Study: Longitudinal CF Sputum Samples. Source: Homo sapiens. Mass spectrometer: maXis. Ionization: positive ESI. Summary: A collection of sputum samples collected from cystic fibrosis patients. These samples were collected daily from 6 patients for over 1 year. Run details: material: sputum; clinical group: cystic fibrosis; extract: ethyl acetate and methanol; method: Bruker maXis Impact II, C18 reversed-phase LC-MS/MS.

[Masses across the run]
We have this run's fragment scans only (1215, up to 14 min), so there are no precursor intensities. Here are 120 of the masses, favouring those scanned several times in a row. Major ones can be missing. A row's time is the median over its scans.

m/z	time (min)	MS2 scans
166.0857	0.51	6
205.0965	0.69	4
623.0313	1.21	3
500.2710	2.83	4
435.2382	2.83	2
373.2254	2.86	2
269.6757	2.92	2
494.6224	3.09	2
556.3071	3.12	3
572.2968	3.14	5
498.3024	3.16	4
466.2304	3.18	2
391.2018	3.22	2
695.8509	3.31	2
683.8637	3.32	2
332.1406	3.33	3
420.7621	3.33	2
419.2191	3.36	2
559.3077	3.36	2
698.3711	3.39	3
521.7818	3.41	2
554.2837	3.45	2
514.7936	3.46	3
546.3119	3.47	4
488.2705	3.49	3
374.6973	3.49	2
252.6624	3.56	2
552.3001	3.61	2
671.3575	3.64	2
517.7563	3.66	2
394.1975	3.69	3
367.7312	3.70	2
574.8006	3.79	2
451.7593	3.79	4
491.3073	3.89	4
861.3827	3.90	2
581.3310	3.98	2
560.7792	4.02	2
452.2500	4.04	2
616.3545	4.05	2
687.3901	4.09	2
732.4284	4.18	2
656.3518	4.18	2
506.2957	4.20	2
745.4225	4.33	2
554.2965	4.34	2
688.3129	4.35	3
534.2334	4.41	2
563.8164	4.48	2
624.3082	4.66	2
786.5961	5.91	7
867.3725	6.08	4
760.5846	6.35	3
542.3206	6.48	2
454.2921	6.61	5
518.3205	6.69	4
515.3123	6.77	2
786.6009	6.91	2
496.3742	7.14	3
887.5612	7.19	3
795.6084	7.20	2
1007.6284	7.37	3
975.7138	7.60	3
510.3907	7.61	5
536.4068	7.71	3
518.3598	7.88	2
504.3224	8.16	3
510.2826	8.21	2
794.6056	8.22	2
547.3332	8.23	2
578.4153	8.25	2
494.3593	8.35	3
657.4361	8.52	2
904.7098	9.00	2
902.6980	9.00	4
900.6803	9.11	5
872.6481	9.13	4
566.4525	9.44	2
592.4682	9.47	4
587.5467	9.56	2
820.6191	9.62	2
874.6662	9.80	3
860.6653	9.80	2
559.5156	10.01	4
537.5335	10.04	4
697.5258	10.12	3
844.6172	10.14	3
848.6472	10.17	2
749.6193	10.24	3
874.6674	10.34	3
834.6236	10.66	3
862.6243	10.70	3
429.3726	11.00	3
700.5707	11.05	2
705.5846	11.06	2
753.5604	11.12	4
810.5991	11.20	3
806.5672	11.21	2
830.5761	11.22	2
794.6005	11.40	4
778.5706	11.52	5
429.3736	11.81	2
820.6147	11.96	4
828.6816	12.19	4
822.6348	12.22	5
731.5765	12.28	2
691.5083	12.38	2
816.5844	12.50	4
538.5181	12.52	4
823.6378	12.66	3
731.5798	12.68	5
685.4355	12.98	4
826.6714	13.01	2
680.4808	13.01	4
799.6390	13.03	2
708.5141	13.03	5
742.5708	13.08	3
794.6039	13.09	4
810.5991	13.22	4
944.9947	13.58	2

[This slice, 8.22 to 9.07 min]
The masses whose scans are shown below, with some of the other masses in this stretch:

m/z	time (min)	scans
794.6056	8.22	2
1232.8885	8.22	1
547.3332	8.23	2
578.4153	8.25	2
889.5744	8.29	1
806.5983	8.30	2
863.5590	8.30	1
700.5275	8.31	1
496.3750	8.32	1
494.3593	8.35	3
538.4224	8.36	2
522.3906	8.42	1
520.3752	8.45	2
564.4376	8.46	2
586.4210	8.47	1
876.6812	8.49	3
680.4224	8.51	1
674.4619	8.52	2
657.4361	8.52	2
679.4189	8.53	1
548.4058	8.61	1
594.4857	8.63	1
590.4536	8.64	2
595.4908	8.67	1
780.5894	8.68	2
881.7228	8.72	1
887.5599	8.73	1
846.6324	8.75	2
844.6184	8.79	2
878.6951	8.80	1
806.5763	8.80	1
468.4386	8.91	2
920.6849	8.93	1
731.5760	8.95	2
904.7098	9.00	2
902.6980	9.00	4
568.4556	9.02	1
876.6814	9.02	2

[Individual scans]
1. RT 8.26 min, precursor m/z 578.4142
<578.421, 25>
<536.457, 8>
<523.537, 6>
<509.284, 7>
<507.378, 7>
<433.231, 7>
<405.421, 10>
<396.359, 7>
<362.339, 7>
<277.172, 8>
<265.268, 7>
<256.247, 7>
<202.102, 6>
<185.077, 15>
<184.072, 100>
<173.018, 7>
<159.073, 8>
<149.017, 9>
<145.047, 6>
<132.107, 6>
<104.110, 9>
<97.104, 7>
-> Tentatively the lipid LPC 22:1 (C30H60NO7P, [M+H]+). Estimated probability 0.58.
Peak formulas, by exact mass:
- m/z 578.421 C30H61NO7P+ precursor
- m/z 507.378 C27H56O6P+
- m/z 396.359 C28H46N+
- m/z 362.339 C24H44NO+

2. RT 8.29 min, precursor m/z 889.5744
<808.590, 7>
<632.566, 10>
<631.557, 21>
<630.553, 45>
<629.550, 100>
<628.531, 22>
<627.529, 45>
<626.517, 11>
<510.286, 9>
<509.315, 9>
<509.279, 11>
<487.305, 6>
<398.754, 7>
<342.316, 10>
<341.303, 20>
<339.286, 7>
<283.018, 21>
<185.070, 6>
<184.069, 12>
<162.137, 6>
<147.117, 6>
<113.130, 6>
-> Probably PI 38:3, C47H85O13P, as [M+H]+. This scan alone may not settle the call. Estimated probability 0.71.
Peak formulas, by exact mass:
- m/z 629.550 C41H73O4+
- m/z 627.529 C41H71O4+
- m/z 487.305 C29H43O6+
- m/z 341.303 C21H41O3+
- m/z 339.286 C21H39O3+
- m/z 147.117 C11H15+

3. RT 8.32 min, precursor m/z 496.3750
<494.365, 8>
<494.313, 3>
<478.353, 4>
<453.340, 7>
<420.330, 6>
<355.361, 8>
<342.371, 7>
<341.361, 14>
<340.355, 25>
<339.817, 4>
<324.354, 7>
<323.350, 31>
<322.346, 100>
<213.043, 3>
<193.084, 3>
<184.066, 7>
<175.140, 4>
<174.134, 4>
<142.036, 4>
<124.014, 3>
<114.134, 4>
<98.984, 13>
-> Tentatively the lipid LPC O-17:0 (C25H54NO6P, [M+H]+). This scan alone may not settle the call. Estimated probability 0.53.
Peak formulas, by exact mass:
- m/z 342.371 C22H48NO+
- m/z 340.355 C22H46NO+
- m/z 322.346 C22H44N+
- m/z 98.984 H4O4P+

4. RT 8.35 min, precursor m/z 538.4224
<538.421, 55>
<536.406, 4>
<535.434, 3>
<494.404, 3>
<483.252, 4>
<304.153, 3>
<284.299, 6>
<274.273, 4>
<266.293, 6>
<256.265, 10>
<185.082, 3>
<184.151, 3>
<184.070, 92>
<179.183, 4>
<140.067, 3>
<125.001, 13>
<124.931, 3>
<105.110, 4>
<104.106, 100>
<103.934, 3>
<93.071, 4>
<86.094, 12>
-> Composition C28H61NO6P+; not identified further. This scan alone may not settle the call.

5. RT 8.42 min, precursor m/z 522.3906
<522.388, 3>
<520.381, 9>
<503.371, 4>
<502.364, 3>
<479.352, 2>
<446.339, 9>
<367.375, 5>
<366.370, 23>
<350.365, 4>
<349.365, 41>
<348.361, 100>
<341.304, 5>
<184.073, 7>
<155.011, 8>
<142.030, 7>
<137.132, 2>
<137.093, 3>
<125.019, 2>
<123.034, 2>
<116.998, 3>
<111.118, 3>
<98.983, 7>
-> Tentatively the lipid LPE O-22:1 (C27H56NO6P, [M+H]+). Estimated probability 0.59.
Peak formulas, by exact mass:
- m/z 446.339 C24H49NO4P+
- m/z 366.370 C24H48NO+
- m/z 348.361 C24H46N+
- m/z 341.304 C21H41O3+
- m/z 155.011 C3H8O5P+
- m/z 98.983 H4O4P+

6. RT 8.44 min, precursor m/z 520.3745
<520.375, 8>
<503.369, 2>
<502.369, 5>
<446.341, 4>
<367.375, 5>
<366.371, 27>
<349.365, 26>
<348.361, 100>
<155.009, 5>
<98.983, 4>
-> Probably LPE O-22:2, C27H54NO6P, as [M+H]+. Estimated probability 0.89.
Peak formulas, by exact mass:
- m/z 520.375 C27H55NO6P+ precursor
- m/z 366.371 C24H48NO+
- m/z 348.361 C24H46N+
- m/z 98.983 H4O4P+

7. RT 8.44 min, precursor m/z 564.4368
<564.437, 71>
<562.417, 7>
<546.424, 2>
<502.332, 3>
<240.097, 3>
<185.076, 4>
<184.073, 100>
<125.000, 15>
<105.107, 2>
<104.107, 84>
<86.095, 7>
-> Tentatively the lipid LPC O-22:1 (C30H62NO6P, [M+H]+). Estimated probability 0.93.
Peak formulas, by exact mass:
- m/z 564.437 C30H63NO6P+ precursor
- m/z 125.000 C2H6O4P+
- m/z 104.107 C5H14NO+

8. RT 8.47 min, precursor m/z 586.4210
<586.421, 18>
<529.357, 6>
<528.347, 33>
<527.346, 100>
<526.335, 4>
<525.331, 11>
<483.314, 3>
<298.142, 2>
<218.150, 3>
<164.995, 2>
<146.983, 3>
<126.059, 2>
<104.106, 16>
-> Comes out with scan 7, and the two masses fit one molecule, C30H62NO6P, as [M+H]+ there and [M+Na]+ here. Probably LPC O-22:1, C30H62NO6P, as [M+Na]+. Estimated probability 0.78.
Peak formulas, by exact mass:
- m/z 586.421 C30H62NNaO6P+ precursor
- m/z 529.357 C27H55NaO6P+
- m/z 527.346 C27H53NaO6P+
- m/z 104.106 C5H14NO+

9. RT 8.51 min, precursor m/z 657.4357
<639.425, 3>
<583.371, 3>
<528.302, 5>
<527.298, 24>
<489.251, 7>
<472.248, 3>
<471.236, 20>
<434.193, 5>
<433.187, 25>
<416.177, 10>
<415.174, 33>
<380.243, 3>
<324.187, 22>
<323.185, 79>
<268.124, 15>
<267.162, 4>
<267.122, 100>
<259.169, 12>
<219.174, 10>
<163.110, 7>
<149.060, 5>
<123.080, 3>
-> [M+H]+ of C39H60O8; a weak lead is CC(C)(C)c1cc(CCC(=O)OCC(CO)(CO)COC(=O)CCc2cc(C(C)(C)C)c(O)c(C(C)(C)C)c2)cc(C(C)(C)C)c1O or something close to it. Estimated probability 0.52. Class: Benzene and substituted derivatives.
Peak formulas, by exact mass:
- m/z 527.298 C31H43O7+
- m/z 471.236 C27H35O7+
- m/z 415.174 C23H27O7+
- m/z 323.185 C18H27O5+
- m/z 267.122 C14H19O5+
- m/z 259.169 C17H23O2+
- m/z 219.174 C15H23O+
- m/z 163.110 C11H15O+
- m/z 149.060 C9H9O2+
Possible structures for C39H60O8 [M+H]+ (probability):
- 49% CC(C)(C)c1cc(CCC(=O)OCC(CO)(CO)COC(=O)CCc2cc(C(C)(C)C)c(O)c(C(C)(C)C)c2)cc(C(C)(C)C)c1O
- 7% CC(C)(C)c1cc(CCC(=O)OCC(C)(COC(=O)CCc2cc(C(C)(C)C)c(O)c(C(C)(C)C)c2)C(O)O)cc(C(C)(C)C)c1O
- 44% none of these

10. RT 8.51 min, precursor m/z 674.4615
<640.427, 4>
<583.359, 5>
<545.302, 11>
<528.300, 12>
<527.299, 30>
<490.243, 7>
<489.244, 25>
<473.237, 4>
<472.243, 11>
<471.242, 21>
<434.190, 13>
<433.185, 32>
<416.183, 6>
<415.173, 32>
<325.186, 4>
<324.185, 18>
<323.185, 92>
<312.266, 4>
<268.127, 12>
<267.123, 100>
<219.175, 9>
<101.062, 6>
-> Elutes with scan 9, and the two masses fit one molecule, C39H60O8, as [M+H]+ there and [M+NH4]+ here. Likely CC(C)(C)c1cc(CCC(=O)OCC(CO)(CO)COC(=O)CCc2cc(C(C)(C)C)c(O)c(C(C)(C)C)c2)cc(C(C)(C)C)c1O (C39H60O8, [M+NH4]+). Estimated probability 0.74. Class: Benzene and substituted derivatives.
Peak formulas, by exact mass:
- m/z 490.243 C26H36NO8+
- m/z 489.244 C27H37O8+
- m/z 472.243 C27H36O7+•
- m/z 433.185 C23H29O8+
- m/z 324.185 C25H24+•
- m/z 323.185 C18H27O5+
- m/z 312.266 C22H34N+
- m/z 267.123 C14H19O5+
Possible structures for C39H60O8 [M+NH4]+ (probability):
- 74% CC(C)(C)c1cc(CCC(=O)OCC(CO)(CO)COC(=O)CCc2cc(C(C)(C)C)c(O)c(C(C)(C)C)c2)cc(C(C)(C)C)c1O
- 26% none of these

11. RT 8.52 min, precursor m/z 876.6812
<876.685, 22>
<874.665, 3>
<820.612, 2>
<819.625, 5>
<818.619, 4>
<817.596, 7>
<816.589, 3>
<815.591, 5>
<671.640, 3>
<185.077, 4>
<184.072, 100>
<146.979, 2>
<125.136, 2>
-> Ion C52H95NO7P+, likely [M+H]+ of C52H94NO7P; structure open. Estimated probability 0.83.

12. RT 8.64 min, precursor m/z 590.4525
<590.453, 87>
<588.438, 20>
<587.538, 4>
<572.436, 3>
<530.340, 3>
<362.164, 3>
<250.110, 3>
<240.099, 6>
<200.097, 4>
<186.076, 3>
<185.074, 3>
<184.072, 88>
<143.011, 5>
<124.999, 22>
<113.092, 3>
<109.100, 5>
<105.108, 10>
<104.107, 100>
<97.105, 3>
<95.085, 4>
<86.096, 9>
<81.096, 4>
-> Ion C32H65NO6P+, likely [M+H]+ of C32H64NO6P; structure open. Estimated probability 0.92. Class: Glycerophospholipids.
Peak formulas, by exact mass:
- m/z 590.453 C32H65NO6P+ precursor
- m/z 240.099 C8H19NO5P+
- m/z 124.999 C2H6O4P+
- m/z 109.100 C8H13+
- m/z 104.107 C5H14NO+
- m/z 95.085 C7H11+
- m/z 86.096 C5H12N+

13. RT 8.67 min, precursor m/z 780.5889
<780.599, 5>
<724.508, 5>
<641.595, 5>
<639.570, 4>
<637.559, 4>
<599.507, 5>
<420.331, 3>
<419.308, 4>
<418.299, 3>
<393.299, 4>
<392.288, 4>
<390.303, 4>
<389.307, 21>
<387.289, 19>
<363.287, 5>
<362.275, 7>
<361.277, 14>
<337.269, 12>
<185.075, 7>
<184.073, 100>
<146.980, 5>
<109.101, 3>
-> Ion formula probably C45H83NO7P+.
Peak formulas, by exact mass:
- m/z 639.570 C43H75O3+
- m/z 389.307 C28H39N+•
- m/z 387.289 C25H39O3+
- m/z 363.287 C23H39O3+
- m/z 361.277 C26H35N+•

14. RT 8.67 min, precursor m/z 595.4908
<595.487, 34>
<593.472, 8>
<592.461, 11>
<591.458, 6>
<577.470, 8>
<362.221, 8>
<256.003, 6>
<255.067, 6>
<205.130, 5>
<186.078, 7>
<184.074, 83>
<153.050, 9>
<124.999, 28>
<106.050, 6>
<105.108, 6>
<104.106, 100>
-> Ion formula probably C32H69NO6P+. What was isolated is the M+1 isotope of that ion. Estimated probability 0.67.

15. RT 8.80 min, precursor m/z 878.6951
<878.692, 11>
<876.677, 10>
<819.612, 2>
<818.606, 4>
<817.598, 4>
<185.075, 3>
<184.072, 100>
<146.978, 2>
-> Ion C52H97NO7P+, likely [M+H]+ of C52H96NO7P; structure open. Estimated probability 0.86.

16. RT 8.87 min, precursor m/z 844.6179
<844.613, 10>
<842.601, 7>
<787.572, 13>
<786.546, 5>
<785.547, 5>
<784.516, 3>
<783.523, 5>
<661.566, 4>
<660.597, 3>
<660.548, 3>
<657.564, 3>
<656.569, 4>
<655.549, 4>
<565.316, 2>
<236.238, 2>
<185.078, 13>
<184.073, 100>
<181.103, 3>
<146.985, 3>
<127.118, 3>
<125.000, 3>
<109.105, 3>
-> Ion formula probably C50H87NO7P+. Another ion of the same compound would help confirm this. Estimated probability 0.69.
Peak formulas, by exact mass:
- m/z 844.613 C50H87NO7P+ precursor
- m/z 785.547 C47H78O7P+

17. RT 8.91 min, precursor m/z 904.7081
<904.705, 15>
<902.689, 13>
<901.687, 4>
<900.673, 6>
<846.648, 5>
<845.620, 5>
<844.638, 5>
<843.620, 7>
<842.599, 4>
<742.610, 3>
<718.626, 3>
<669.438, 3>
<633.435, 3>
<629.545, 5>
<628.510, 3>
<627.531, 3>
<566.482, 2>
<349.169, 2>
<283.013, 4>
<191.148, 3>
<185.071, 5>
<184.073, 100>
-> Ion C54H99NO7P+, likely [M+H]+ of C54H98NO7P; structure open. Estimated probability 0.84. Class: Glycerophospholipids.
Peak formulas, by exact mass:
- m/z 904.705 C54H99NO7P+ precursor
- m/z 629.545 C41H73O4+

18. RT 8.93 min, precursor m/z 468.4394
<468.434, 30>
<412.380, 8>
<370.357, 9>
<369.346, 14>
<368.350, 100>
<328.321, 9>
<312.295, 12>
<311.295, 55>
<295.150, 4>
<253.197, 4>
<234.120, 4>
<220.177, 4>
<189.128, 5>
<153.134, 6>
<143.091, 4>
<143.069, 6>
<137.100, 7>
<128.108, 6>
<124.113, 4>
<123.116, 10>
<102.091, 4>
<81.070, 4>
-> [M+H]+ of C29H57NO3; a weak lead is CCCCCCCCCCCCCCCCCC(=O)OCCN1C(C)(C)CC(O)CC1(C)C or something close to it. Estimated probability 0.70. Class: Fatty Acyls. This scan alone may not settle the call.
Peak formulas, by exact mass:
- m/z 468.434 C29H58NO3+ precursor
- m/z 368.350 C23H46NO2+
- m/z 328.321 C20H42NO2+
- m/z 143.069 C7H11O3+
- m/z 123.116 C9H15+
- m/z 102.091 C5H12NO+
- m/z 81.070 C6H9+

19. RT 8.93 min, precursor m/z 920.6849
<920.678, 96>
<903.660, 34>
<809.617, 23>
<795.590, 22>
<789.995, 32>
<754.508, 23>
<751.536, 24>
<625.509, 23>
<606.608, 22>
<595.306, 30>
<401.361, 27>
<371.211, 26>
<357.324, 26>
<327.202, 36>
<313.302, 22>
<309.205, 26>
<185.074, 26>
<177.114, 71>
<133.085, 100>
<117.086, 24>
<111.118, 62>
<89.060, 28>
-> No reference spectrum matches. No confident formula. Neutral losses: NH3 to 903.660. Low-mass fragments fit 89.060 C4H9O2+. Often a marker: 89.060 (polyethylene glycol unit); isomers are possible.

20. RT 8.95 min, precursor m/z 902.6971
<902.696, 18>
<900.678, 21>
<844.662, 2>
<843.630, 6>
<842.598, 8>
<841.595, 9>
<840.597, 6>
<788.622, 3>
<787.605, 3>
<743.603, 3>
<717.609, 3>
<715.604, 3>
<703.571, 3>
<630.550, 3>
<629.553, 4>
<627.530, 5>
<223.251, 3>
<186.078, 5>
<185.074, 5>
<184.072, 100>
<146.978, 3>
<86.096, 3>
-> Ion C54H97NO7P+, likely [M+H]+ of C54H96NO7P; structure open. Estimated probability 0.76.
Peak formulas, by exact mass:
- m/z 902.696 C54H97NO7P+ precursor
- m/z 627.530 C41H71O4+

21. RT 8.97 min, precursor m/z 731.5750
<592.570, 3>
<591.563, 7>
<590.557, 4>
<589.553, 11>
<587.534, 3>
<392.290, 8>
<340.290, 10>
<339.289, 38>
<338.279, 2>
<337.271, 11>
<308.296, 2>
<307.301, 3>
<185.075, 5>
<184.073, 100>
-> Composition C41H81NO7P+; not identified further. Estimated probability 0.96. Class: Glycerophospholipids. What was isolated is the M+1 isotope of that ion.

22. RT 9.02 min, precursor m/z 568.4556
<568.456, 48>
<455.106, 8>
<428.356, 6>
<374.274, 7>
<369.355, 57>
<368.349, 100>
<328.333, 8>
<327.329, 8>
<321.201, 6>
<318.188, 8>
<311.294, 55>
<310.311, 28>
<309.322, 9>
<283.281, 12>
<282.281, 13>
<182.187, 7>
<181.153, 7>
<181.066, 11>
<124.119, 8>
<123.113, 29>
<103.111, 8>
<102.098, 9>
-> Ion formula probably C33H62NO6+. Estimated probability 0.57.
Peak formulas, by exact mass:
- m/z 568.456 C33H62NO6+ precursor
- m/z 368.349 C23H46NO2+
- m/z 318.188 C15H28NO6+
- m/z 311.294 C20H39O2+
- m/z 103.111 C6H15O+

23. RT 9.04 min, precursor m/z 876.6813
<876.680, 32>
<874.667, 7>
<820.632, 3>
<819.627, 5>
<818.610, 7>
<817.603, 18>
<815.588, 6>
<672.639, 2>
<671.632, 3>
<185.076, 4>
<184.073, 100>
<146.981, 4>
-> Ion C52H95NO7P+, likely [M+H]+ of C52H94NO7P; structure open. Estimated probability 0.85.
Peak formulas, by exact mass:
- m/z 876.680 C52H95NO7P+ precursor
- m/z 817.603 C49H86O7P+

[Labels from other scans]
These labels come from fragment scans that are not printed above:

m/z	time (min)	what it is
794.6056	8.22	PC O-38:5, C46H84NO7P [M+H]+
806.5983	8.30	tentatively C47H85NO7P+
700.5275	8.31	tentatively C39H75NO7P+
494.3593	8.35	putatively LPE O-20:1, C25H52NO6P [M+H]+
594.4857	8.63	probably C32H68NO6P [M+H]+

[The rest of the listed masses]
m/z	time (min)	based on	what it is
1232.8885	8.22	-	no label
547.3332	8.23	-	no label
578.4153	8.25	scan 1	tentatively LPC 22:1, C30H60NO7P [M+H]+
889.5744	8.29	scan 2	likely PI 38:3, C47H85O13P [M+H]+
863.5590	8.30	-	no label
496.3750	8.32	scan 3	tentatively LPC O-17:0, C25H54NO6P [M+H]+
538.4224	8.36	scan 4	probably C28H61NO6P+
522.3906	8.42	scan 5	tentatively LPE O-22:1, C27H56NO6P [M+H]+
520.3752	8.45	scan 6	likely LPE O-22:2, C27H54NO6P [M+H]+
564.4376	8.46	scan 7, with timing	probably [M+H]+ of the molecule that gives 586.4210 (likely LPC O-22:1)
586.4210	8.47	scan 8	likely LPC O-22:1, C30H62NO6P [M+Na]+
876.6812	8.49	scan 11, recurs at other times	probably C52H94NO7P [M+H]+ (perhaps background, or a peak's tail)
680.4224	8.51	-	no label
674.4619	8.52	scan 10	likely CC(C)(C)c1cc(CCC(=O)OCC(CO)(CO)COC(=O)CCc2cc(C(C)(C)C)c(O)c(C(C)(C)C)c2)cc(C(C)(C)C)c1O, C39H60O8 [M+NH4]+, usually a lab contaminant
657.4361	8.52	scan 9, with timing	probably [M+H]+ of the molecule that gives 674.4619 (C39H60O8), usually a lab contaminant
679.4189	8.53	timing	probably [M+Na]+ of the molecule that gives 674.4619 (C39H60O8), usually a lab contaminant
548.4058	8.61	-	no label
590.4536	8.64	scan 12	probably C32H64NO6P [M+H]+
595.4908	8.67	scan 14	perhaps an isotope peak of C32H69NO6P+
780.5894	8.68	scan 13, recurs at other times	tentatively C45H83NO7P+ (perhaps background, or a peak's tail)
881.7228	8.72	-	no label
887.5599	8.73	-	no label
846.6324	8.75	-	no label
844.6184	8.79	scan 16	tentatively C50H87NO7P+
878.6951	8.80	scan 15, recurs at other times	probably C52H96NO7P [M+H]+ (perhaps background, or a peak's tail)
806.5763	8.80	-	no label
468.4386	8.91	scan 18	tentatively CCCCCCCCCCCCCCCCCC(=O)OCCN1C(C)(C)CC(O)CC1(C)C or an isomer, C29H57NO3 [M+H]+, usually a lab contaminant
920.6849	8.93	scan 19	no label
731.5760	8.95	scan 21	perhaps an isotope peak of C41H81NO7P+
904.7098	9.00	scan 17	probably C54H98NO7P [M+H]+
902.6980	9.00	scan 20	probably C54H96NO7P [M+H]+
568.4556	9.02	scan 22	tentatively C33H62NO6+
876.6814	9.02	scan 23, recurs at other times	probably C52H94NO7P [M+H]+ (perhaps background, or a peak's tail)

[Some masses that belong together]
- At 8.47 min, 2 masses probably come from one molecule, likely LPC O-22:1 (C30H62NO6P): 586.4210 [M+Na]+ and 564.4376 [M+H]+.
- At 8.52 min, 3 masses probably come from one molecule, likely CC(C)(C)c1cc(CCC(=O)OCC(CO)(CO)COC(=O)CCc2cc(C(C)(C)C)c(O)c(C(C)(C)C)c2)cc(C(C)(C)C)c1O (C39H60O8), usually a lab contaminant: 674.4619 [M+NH4]+, 657.4361 [M+H]+ and 679.4189 [M+Na]+.